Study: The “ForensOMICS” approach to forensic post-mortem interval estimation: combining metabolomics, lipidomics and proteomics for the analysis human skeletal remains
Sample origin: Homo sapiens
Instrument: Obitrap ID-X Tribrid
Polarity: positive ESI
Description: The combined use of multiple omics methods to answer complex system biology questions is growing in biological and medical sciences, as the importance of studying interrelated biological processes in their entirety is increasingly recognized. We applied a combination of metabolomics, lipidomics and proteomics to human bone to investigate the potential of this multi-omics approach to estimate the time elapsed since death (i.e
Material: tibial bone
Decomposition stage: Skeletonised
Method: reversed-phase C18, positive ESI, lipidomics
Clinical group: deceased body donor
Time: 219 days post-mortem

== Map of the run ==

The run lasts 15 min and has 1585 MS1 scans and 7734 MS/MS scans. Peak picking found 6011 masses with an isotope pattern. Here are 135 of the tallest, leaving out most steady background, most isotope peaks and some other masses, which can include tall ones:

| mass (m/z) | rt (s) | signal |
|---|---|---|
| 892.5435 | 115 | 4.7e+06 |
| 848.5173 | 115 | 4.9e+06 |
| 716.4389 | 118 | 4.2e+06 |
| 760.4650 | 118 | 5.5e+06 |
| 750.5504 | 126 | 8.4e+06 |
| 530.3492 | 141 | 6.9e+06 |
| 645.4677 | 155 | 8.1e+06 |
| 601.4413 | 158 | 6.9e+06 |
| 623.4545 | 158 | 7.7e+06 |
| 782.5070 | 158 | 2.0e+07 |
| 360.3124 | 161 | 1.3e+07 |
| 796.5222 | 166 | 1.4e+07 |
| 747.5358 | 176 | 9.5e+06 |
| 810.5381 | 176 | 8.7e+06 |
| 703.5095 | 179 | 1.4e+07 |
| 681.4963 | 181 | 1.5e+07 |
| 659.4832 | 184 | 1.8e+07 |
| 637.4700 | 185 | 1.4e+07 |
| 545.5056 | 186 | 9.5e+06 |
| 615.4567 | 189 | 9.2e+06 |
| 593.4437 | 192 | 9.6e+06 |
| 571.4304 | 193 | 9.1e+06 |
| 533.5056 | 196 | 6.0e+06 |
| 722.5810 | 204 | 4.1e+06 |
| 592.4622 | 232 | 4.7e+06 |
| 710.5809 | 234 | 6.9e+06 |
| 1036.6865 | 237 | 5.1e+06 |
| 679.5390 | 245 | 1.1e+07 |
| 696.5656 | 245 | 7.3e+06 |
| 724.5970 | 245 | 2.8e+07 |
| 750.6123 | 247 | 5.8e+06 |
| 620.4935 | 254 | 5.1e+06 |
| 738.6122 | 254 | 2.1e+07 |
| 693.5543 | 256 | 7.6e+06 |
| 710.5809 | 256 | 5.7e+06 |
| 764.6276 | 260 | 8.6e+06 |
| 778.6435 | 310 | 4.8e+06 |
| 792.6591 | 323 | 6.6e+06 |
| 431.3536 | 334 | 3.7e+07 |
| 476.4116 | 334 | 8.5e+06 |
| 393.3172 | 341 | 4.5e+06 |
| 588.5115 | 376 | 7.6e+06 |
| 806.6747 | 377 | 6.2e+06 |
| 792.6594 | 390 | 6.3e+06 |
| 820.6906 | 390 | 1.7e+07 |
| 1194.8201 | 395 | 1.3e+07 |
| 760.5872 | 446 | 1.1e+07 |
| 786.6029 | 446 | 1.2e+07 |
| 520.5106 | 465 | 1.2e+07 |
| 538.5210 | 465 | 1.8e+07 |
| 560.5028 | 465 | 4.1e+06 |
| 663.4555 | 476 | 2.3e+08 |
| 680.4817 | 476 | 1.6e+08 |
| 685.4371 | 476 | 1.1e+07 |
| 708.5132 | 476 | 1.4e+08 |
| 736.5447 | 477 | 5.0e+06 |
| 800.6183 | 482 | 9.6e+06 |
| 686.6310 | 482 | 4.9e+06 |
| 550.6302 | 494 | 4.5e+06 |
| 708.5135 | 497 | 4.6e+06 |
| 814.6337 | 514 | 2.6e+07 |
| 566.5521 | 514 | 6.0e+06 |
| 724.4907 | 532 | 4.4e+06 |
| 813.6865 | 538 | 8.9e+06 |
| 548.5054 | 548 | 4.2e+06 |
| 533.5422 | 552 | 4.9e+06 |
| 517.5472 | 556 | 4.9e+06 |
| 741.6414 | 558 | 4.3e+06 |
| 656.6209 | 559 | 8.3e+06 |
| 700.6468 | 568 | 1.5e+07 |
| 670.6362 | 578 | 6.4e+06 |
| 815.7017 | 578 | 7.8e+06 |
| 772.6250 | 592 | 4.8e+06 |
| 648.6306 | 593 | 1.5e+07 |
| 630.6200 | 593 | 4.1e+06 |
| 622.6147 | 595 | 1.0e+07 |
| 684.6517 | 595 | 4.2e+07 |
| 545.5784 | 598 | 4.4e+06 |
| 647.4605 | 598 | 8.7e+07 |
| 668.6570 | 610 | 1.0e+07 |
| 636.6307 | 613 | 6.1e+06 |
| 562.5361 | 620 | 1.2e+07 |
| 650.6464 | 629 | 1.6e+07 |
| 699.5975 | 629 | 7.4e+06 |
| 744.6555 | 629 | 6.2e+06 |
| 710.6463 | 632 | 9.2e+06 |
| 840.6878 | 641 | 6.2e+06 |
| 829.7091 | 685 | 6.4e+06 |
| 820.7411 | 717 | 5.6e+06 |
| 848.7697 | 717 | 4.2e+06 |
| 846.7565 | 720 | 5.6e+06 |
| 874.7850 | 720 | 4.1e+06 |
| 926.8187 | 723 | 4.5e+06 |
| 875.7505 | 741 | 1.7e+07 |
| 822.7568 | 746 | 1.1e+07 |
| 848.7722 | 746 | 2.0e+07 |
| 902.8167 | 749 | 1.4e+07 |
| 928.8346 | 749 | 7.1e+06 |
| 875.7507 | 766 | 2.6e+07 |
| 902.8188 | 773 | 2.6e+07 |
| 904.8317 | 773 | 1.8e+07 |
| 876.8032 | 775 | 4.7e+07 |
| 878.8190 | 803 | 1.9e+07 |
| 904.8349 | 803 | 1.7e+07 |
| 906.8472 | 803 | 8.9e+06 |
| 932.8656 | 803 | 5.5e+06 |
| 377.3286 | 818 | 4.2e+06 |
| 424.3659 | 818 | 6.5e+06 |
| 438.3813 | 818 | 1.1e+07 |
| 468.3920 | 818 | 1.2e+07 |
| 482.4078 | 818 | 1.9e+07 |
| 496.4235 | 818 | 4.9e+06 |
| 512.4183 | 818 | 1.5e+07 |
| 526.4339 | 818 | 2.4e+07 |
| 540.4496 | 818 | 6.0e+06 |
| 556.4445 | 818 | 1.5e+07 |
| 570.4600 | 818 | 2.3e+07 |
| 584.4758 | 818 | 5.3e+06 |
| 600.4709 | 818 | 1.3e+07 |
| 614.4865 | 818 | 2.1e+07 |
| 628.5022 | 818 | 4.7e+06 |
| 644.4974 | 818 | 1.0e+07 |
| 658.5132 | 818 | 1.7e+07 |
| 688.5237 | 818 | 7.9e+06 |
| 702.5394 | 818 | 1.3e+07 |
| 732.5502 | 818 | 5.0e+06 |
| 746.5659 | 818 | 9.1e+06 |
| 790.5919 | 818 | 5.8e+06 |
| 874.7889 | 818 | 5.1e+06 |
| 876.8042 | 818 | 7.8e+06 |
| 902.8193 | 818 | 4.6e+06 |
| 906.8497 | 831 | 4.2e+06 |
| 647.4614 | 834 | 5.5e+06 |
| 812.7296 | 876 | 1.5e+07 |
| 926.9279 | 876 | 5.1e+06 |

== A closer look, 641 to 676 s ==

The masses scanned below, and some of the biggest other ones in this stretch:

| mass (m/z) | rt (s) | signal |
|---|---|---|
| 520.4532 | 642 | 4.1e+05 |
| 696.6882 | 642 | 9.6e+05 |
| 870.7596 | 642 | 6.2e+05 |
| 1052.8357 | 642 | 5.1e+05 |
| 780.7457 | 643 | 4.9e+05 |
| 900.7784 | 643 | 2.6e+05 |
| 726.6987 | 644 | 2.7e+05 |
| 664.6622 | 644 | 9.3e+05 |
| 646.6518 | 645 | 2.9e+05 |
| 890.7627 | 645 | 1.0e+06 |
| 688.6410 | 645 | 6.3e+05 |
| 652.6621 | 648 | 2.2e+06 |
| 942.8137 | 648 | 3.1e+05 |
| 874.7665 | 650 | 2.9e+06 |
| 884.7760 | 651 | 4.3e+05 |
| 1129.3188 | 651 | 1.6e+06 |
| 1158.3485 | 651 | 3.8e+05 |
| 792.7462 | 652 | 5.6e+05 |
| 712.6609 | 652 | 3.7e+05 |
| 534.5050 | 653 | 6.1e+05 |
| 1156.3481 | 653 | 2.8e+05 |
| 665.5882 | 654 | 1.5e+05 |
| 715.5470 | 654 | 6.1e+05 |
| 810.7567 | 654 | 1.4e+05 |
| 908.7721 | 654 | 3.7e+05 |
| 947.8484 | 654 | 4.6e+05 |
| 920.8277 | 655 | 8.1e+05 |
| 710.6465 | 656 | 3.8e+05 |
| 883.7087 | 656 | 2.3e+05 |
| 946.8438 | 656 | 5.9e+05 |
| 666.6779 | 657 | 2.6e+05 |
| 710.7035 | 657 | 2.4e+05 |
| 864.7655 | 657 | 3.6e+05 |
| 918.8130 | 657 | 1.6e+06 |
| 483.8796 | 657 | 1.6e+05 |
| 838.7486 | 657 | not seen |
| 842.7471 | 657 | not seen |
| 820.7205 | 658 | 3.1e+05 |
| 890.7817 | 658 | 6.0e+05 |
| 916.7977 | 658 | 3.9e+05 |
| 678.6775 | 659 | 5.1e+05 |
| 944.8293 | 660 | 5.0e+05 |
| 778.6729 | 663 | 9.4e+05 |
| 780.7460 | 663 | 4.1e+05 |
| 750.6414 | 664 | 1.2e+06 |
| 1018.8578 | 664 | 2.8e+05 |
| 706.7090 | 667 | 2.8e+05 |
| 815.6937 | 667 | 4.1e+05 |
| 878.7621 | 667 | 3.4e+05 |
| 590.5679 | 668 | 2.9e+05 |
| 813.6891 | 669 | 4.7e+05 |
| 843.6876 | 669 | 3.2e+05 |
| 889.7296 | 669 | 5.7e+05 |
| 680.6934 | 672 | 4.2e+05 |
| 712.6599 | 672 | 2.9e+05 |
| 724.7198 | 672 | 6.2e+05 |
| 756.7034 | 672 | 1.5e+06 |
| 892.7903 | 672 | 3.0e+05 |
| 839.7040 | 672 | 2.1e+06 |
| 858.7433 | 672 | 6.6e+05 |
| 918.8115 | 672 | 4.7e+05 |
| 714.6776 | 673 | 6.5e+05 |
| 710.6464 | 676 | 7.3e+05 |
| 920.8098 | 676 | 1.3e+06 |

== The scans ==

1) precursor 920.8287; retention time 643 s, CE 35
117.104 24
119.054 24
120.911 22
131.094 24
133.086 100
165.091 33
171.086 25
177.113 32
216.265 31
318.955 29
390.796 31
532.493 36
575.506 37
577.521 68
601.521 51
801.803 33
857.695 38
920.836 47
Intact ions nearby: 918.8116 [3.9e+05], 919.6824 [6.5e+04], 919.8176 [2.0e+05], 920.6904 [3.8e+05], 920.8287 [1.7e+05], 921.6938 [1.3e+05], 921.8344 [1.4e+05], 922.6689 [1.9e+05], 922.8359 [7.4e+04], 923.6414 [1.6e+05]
Fragments with one fitting formula: 165.091 C10H13O2+. No confident formula. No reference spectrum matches. The spectrum may be mixed.

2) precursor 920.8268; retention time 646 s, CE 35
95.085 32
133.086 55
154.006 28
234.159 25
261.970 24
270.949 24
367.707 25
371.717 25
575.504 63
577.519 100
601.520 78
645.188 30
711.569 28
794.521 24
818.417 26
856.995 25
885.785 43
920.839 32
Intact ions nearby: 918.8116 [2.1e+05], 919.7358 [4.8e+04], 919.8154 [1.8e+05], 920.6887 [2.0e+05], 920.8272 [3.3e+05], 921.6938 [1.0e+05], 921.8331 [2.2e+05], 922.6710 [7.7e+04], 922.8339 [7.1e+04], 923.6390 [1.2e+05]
Fragments with one fitting formula: 95.085 C7H11+. No confident formula. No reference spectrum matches.

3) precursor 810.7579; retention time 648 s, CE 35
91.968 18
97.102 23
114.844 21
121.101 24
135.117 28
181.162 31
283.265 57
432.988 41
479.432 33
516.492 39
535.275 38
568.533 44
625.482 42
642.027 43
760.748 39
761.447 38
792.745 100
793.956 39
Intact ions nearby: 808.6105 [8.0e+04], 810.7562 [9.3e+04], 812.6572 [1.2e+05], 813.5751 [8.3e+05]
Best ion formula, uncertain: C50H100NO6+.

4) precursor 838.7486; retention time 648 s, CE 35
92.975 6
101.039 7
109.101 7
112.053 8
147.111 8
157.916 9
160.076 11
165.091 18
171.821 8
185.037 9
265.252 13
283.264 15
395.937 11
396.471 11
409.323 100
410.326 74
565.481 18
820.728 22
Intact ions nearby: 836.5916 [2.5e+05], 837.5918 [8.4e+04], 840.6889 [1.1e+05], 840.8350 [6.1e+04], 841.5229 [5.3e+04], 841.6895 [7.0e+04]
Best ion formula, uncertain: C51H100NO7+. This scan alone may not settle the call.

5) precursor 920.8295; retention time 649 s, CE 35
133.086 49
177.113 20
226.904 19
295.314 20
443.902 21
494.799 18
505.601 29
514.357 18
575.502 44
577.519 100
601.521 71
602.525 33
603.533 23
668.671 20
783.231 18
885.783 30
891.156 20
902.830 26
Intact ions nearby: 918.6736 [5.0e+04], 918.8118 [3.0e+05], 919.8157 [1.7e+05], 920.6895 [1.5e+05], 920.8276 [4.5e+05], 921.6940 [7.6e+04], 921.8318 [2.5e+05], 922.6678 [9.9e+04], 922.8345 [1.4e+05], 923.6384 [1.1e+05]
No confident formula. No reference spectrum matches.

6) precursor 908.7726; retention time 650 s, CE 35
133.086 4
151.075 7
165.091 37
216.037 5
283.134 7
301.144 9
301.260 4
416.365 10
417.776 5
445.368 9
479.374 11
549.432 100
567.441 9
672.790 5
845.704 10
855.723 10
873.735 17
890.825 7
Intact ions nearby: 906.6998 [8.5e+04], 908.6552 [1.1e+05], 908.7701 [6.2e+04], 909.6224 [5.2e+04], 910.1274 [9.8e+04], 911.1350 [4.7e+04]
Best ion formula, uncertain: C58H102NO6+. (p = 0.84) The spectrum may be mixed.
Peak formulas, by exact mass: 151.075 C9H11O2+; 165.091 C10H13O2+; 283.134 C18H19O3+; 301.144 C18H21O4+; 416.365 C28H48O2+•; 445.368 C29H49O3+; 479.374 C29H51O5+; 549.432 C37H57O3+; 567.441 C37H59O4+; 845.704 C56H93O5+; 855.723 C58H95O4+; 873.735 C58H97O5+

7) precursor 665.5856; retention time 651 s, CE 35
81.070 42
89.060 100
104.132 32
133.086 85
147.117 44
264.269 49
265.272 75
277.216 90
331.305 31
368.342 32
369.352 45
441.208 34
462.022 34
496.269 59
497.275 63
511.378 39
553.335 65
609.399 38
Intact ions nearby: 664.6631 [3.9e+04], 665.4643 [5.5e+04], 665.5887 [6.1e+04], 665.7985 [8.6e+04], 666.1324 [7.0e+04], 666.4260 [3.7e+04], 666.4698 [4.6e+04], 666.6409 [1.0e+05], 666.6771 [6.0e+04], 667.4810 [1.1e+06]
Best ion formula, uncertain: C45H77O3+. This scan alone may not settle the call. Some main peaks are unassigned, so the spectrum may be mixed. The spectrum may be mixed.

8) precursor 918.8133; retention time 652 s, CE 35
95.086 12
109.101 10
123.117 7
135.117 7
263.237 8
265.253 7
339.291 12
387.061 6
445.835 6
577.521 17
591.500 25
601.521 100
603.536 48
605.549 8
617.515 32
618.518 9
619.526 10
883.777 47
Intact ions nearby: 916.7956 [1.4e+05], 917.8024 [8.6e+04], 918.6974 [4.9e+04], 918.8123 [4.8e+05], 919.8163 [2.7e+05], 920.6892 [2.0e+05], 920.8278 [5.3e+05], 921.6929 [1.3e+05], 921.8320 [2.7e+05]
C57H108NO7+; most likely C57H104O7 as [M+NH4]+. No structure assigned. (p = 0.91).
Peak formulas, by exact mass: 95.086 C7H11+; 109.101 C8H13+; 123.117 C9H15+; 135.117 C10H15+; 263.237 C18H31O+; 265.253 C18H33O+; 339.291 C21H39O3+; 577.521 C37H69O4+; 591.500 C37H67O5+; 601.521 C39H69O4+; 603.536 C39H71O4+; 605.549 C39H73O4+; 617.515 C39H69O5+; 883.777 C57H103O6+

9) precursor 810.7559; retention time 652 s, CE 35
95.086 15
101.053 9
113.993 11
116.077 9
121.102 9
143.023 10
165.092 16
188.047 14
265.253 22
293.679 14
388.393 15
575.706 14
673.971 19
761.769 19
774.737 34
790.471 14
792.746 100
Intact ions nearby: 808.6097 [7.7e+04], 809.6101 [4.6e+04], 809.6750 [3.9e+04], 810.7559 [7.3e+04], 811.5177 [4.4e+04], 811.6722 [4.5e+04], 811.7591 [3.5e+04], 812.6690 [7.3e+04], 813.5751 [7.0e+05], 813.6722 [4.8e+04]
Ion formula C50H100NO6+; adduct and structure open. (p = 0.91).
Peak formulas, by exact mass: 95.086 C7H11+; 121.102 C9H13+; 165.092 C10H13O2+; 265.253 C18H33O+; 388.393 C27H50N+; 792.746 C50H98NO5+

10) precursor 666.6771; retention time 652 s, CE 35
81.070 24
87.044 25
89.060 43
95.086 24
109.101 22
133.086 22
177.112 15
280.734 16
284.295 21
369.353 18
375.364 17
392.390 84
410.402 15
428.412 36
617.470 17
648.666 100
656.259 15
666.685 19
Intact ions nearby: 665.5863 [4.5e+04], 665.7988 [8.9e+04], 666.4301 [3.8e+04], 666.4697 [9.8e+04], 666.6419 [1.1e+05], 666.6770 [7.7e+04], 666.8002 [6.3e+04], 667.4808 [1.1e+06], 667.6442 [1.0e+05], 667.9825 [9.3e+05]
Best ion formula, uncertain: C43H88NO3+. (p = 0.53) The spectrum may be mixed.
Peak formulas, by exact mass: 81.070 C6H9+; 87.044 C4H7O2+; 95.086 C7H11+; 109.101 C8H13+; 284.295 C18H38NO+; 428.412 C26H54NO3+; 648.666 C43H86NO2+

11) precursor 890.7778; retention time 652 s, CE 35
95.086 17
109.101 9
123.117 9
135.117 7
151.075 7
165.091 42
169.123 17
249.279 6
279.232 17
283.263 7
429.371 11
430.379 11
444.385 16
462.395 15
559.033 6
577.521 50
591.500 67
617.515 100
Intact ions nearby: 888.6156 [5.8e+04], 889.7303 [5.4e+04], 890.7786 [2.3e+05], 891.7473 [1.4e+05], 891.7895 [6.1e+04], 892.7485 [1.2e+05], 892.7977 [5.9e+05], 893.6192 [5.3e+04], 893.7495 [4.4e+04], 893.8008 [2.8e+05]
Fragments with one fitting formula: 169.123 C10H17O2+, 135.117 C10H15+, 123.117 C9H15+, 109.101 C8H13+, 95.086 C7H11+. No confident formula. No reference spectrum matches.

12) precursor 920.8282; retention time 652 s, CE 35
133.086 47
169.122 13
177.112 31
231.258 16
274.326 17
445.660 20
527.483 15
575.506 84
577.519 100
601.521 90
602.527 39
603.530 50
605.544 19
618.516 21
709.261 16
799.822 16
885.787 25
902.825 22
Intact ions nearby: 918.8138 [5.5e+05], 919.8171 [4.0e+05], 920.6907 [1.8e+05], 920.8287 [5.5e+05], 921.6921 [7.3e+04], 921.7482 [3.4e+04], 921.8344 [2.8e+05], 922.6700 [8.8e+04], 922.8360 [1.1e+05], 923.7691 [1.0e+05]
Fragments with one fitting formula: 169.122 C10H17O2+. No confident formula. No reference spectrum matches.

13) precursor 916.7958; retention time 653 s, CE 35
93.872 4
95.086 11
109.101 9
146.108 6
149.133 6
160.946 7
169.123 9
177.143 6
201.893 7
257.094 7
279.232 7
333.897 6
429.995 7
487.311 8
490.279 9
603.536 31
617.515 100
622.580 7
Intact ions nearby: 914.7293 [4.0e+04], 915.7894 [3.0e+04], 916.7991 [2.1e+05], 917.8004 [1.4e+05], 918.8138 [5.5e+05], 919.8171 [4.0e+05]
Best ion formula, uncertain: C57H106NO7+.
Peak formulas, by exact mass: 95.086 C7H11+; 109.101 C8H13+; 149.133 C11H17+; 169.123 C10H17O2+; 279.232 C18H31O2+; 603.536 C39H71O4+; 617.515 C39H69O5+

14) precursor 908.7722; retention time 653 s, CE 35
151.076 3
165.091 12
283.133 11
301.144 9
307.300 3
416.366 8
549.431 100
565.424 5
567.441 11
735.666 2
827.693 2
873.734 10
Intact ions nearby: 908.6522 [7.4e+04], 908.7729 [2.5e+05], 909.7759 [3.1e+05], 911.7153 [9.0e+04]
Best ion formula, uncertain: C58H102NO6+. (p = 0.84).
Peak formulas, by exact mass: 165.091 C10H13O2+; 283.133 C18H19O3+; 301.144 C18H21O4+; 549.431 C37H57O3+; 565.424 C37H57O4+; 567.441 C37H59O4+; 873.734 C58H97O5+

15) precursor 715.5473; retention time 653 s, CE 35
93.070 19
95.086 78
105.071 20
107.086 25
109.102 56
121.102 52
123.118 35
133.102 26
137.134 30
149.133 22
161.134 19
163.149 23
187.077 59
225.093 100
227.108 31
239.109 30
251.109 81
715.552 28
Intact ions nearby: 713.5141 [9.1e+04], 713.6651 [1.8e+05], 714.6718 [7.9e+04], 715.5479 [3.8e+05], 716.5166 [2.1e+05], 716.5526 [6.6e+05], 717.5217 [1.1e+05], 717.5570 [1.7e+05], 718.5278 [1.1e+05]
Fragments with one fitting formula: 163.149 C12H19+, 93.070 C7H9+. No confident formula. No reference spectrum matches.

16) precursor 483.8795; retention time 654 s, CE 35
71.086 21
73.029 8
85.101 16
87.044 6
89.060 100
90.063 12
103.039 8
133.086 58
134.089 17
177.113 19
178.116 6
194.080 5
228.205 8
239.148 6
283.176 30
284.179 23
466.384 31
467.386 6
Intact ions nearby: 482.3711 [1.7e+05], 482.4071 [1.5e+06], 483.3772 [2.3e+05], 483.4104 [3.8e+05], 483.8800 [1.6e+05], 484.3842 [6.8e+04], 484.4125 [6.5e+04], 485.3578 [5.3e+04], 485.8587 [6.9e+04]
Fragments with one fitting formula: 103.039 C4H7O3+, 89.060 C4H9O2+, 87.044 C4H7O2+, 85.101 C6H13+, 73.029 C3H5O2+, 71.086 C5H11+. Often a marker: 89.060 (polyethylene glycol unit); isomers are possible. No confident formula. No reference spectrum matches. The spectrum may be mixed.

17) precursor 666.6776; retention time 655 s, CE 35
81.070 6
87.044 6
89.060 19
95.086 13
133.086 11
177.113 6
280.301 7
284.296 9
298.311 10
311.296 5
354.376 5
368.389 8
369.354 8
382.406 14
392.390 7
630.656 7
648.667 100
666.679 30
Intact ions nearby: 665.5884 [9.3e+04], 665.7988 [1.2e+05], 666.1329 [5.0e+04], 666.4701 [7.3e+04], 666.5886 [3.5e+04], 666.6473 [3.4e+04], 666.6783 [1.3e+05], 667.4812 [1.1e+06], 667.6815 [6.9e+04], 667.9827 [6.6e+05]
C43H88NO3+; most likely C43H87NO3 as [M+H]+. No structure assigned. (p = 0.98). Likely class: Sphingolipids.
Peak formulas, by exact mass: 81.070 C6H9+; 87.044 C4H7O2+; 95.086 C7H11+; 280.301 C19H38N+; 284.296 C18H38NO+; 298.311 C19H40NO+; 311.296 C20H39O2+; 368.389 C24H50NO+; 382.406 C25H52NO+; 630.656 C43H84NO+; 648.667 C43H86NO2+; 666.679 precursor

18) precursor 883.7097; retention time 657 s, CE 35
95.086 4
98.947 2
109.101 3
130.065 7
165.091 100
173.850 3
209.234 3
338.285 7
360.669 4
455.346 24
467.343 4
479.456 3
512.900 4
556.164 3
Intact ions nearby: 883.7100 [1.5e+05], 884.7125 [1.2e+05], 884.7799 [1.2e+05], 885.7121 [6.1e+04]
Fragments with one fitting formula: 165.091 C10H13O2+, 130.065 C9H8N+. No confident formula. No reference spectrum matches.

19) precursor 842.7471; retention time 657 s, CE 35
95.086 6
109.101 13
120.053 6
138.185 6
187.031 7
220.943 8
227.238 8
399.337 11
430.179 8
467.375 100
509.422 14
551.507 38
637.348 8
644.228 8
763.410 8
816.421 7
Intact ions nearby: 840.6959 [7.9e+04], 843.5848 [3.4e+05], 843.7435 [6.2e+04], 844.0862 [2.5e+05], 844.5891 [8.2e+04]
Fragments with one fitting formula: 109.101 C8H13+, 95.086 C7H11+. No confident formula. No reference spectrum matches.

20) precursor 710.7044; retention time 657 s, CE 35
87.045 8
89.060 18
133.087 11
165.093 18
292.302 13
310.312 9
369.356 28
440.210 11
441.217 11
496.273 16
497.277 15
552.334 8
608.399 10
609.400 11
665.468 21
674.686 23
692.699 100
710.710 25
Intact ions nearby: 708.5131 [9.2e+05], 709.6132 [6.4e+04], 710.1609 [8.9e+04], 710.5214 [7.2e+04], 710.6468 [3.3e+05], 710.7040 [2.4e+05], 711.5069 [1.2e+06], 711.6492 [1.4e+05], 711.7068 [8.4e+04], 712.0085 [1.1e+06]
Best ion formula, uncertain: C45H92NO4+. The spectrum may be mixed.

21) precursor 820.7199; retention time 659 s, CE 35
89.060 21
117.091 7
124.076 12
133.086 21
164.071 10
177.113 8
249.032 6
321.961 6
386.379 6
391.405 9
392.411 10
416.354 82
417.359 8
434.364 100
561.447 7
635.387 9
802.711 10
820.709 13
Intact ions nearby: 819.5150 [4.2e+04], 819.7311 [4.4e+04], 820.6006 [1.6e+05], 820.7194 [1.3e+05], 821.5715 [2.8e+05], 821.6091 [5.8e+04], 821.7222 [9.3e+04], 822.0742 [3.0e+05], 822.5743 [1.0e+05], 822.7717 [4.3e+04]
Fragments with one fitting formula: 124.076 C7H10NO+, 117.091 C6H13O2+, 89.060 C4H9O2+. Often a marker: 89.060 (polyethylene glycol unit); isomers are possible. No confident formula. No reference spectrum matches. The spectrum may be mixed.

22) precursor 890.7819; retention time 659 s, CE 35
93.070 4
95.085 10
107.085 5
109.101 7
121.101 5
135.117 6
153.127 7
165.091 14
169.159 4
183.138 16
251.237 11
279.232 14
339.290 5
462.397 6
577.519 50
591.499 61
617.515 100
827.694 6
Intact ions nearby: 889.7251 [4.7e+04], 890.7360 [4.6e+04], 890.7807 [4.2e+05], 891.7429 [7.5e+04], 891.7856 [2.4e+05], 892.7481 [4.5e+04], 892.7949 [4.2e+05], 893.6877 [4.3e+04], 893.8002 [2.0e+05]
C55H104NO7+; most likely C55H100O7 as [M+NH4]+. No structure assigned. (p = 0.97).
Peak formulas, by exact mass: 95.085 C7H11+; 107.085 C8H11+; 109.101 C8H13+; 121.101 C9H13+; 135.117 C10H15+; 153.127 C10H17O+; 165.091 C10H13O2+; 183.138 C11H19O2+; 251.237 C17H31O+; 279.232 C18H31O2+; 339.290 C21H39O3+; 577.519 C37H69O4+; 591.499 C37H67O5+; 617.515 C39H69O5+

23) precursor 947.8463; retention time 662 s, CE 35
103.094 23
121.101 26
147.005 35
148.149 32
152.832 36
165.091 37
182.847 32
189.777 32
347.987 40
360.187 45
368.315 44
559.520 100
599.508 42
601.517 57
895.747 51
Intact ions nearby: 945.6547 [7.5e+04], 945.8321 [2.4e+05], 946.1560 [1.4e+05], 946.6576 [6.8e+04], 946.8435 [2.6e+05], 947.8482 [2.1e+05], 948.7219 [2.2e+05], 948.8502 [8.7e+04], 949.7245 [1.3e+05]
Best ion formula, uncertain: C59H112NO7+. The selected precursor is its M+1 isotope peak.

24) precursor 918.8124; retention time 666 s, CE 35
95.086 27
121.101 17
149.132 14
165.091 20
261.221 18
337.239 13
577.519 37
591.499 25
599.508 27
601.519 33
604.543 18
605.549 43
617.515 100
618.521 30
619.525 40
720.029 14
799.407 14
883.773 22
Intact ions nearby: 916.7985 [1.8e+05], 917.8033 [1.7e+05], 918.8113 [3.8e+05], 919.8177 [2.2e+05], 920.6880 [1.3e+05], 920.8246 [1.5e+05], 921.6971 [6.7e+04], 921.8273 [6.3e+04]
Best ion formula, uncertain: C57H108NO7+.
Peak formulas, by exact mass: 95.086 C7H11+; 121.101 C9H13+; 149.132 C11H17+; 165.091 C10H13O2+; 261.221 C18H29O+; 337.239 C23H31NO+•; 577.519 C37H69O4+; 591.499 C37H67O5+; 601.519 C39H69O4+; 604.543 C39H72O4+•; 605.549 C39H73O4+; 617.515 C39H69O5+; 618.521 C39H70O5+•; 883.773 C57H103O6+

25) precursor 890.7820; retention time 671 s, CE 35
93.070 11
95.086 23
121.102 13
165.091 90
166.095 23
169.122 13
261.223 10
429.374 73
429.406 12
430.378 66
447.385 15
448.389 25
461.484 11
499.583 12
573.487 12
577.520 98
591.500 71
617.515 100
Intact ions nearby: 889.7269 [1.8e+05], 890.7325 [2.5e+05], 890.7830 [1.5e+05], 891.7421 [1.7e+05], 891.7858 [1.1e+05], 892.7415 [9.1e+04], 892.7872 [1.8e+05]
C55H104NO7+; most likely C55H100O7 as [M+NH4]+. No structure assigned. (p = 0.92) Likely class: Glycerolipids. This scan alone may not settle the call. The spectrum may be mixed.
Peak formulas, by exact mass: 93.070 C7H9+; 95.086 C7H11+; 121.102 C9H13+; 165.091 C10H13O2+; 169.122 C10H17O2+; 429.374 C29H49O2+; 447.385 C29H51O3+; 573.487 C37H65O4+; 577.520 C37H69O4+; 591.500 C37H67O5+; 617.515 C39H69O5+

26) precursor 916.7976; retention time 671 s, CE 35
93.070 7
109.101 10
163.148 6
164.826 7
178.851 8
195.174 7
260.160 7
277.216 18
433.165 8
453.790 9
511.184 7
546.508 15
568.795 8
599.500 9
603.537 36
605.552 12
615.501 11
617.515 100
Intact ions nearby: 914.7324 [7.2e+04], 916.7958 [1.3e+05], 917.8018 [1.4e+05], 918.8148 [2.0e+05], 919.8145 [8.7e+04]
Best ion formula, uncertain: C57H106NO7+.
Peak formulas, by exact mass: 93.070 C7H9+; 109.101 C8H13+; 163.148 C12H19+; 195.174 C13H23O+; 277.216 C18H29O2+; 546.508 C32H68NO5+; 603.537 C39H71O4+; 605.552 C39H73O4+; 617.515 C39H69O5+

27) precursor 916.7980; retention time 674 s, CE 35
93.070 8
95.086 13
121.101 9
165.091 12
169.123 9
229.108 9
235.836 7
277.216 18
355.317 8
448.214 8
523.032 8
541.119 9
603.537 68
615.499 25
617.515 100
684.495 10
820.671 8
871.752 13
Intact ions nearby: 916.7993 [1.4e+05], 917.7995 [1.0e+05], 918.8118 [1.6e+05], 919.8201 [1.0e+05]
Tentatively CCCCCCCCCCCCCCCCCCCCCC(=O)OCC1OC(OC2CCC3(C)C(=CCC4C3CCC3(C)C(C(C)CCC(CC)C(C)C)CCC43)C2)C(O)C(O)C1O or a related isomer (C57H102O7, [M+NH4]+). (p = 0.56).
Peak formulas, by exact mass: 93.070 C7H9+; 95.086 C7H11+; 121.101 C9H13+; 165.091 C10H13O2+; 169.123 C10H17O2+; 229.108 C11H17O5+; 277.216 C18H29O2+; 603.537 C39H71O4+; 615.499 C39H67O5+; 617.515 C39H69O5+

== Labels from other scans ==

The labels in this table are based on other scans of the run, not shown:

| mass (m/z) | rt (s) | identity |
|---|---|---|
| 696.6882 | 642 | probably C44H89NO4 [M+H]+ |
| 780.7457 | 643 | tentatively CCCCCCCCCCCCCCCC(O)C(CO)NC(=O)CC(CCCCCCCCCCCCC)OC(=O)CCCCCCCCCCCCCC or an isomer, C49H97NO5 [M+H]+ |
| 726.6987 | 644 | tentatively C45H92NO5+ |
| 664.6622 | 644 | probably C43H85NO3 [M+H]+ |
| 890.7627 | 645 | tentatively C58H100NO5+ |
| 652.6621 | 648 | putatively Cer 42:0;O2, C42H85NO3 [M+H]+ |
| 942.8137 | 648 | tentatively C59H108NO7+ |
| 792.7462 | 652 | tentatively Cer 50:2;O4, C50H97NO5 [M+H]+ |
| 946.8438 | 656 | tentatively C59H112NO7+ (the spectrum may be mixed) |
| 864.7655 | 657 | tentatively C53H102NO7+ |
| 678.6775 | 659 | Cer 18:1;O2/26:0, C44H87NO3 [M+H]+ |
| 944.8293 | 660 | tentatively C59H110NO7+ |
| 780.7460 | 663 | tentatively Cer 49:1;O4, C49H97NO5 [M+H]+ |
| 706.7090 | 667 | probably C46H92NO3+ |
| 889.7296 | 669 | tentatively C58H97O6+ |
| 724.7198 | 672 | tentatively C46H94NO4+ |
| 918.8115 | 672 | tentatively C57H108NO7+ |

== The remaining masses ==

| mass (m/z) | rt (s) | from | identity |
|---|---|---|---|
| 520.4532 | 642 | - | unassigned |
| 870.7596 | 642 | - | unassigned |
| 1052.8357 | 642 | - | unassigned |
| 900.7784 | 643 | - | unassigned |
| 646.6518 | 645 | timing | probably [M+H-H2O]+ of the molecule that gives 664.6622 (C43H85NO3) |
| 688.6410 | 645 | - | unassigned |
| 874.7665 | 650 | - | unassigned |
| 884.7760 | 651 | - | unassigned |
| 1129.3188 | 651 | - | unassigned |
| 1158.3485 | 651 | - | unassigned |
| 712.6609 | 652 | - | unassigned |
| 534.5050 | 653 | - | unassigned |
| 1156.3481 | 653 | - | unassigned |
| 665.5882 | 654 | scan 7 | tentatively C45H77O3+ (the spectrum may be mixed) |
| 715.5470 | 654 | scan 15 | unassigned |
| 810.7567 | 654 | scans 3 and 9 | tentatively C50H100NO6+ |
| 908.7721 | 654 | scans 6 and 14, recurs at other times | tentatively C58H102NO6+ (the spectrum may be mixed) (perhaps background, or a peak's tail) |
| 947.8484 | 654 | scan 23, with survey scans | probably an isotope peak of 946.8438 |
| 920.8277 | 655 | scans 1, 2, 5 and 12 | unassigned |
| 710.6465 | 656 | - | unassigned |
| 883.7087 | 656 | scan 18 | unassigned |
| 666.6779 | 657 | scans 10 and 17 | probably C43H87NO3 [M+H]+ |
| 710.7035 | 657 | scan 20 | tentatively C45H92NO4+ (the spectrum may be mixed) |
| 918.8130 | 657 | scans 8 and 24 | probably C57H104O7 [M+NH4]+ |
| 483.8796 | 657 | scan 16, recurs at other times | unassigned (perhaps background, or a peak's tail) |
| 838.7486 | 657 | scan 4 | tentatively C51H100NO7+ (not in the survey scan, so doubtful) |
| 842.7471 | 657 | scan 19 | unassigned |
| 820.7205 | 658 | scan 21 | unassigned |
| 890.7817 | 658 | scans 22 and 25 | probably C55H100O7 [M+NH4]+ |
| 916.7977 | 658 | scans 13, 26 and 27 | tentatively CCCCCCCCCCCCCCCCCCCCCC(=O)OCC1OC(OC2CCC3(C)C(=CCC4C3CCC3(C)C(C(C)CCC(CC)C(C)C)CCC43)C2)C(O)C(O)C1O or an isomer, C57H102O7 [M+NH4]+ |
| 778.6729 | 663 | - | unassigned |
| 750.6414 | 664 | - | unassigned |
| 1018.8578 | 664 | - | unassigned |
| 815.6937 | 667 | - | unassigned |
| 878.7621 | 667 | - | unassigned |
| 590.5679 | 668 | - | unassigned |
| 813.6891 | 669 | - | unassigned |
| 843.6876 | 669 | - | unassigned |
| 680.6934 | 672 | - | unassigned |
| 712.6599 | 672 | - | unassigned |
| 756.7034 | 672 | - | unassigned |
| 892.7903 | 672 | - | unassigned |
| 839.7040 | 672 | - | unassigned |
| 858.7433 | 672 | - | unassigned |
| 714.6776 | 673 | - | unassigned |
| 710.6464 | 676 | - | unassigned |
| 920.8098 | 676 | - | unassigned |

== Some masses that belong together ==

- At 644 s, 2 masses probably come from one molecule, C43H85NO3: 664.6622 [M+H]+ and 646.6518 [M+H-H2O]+.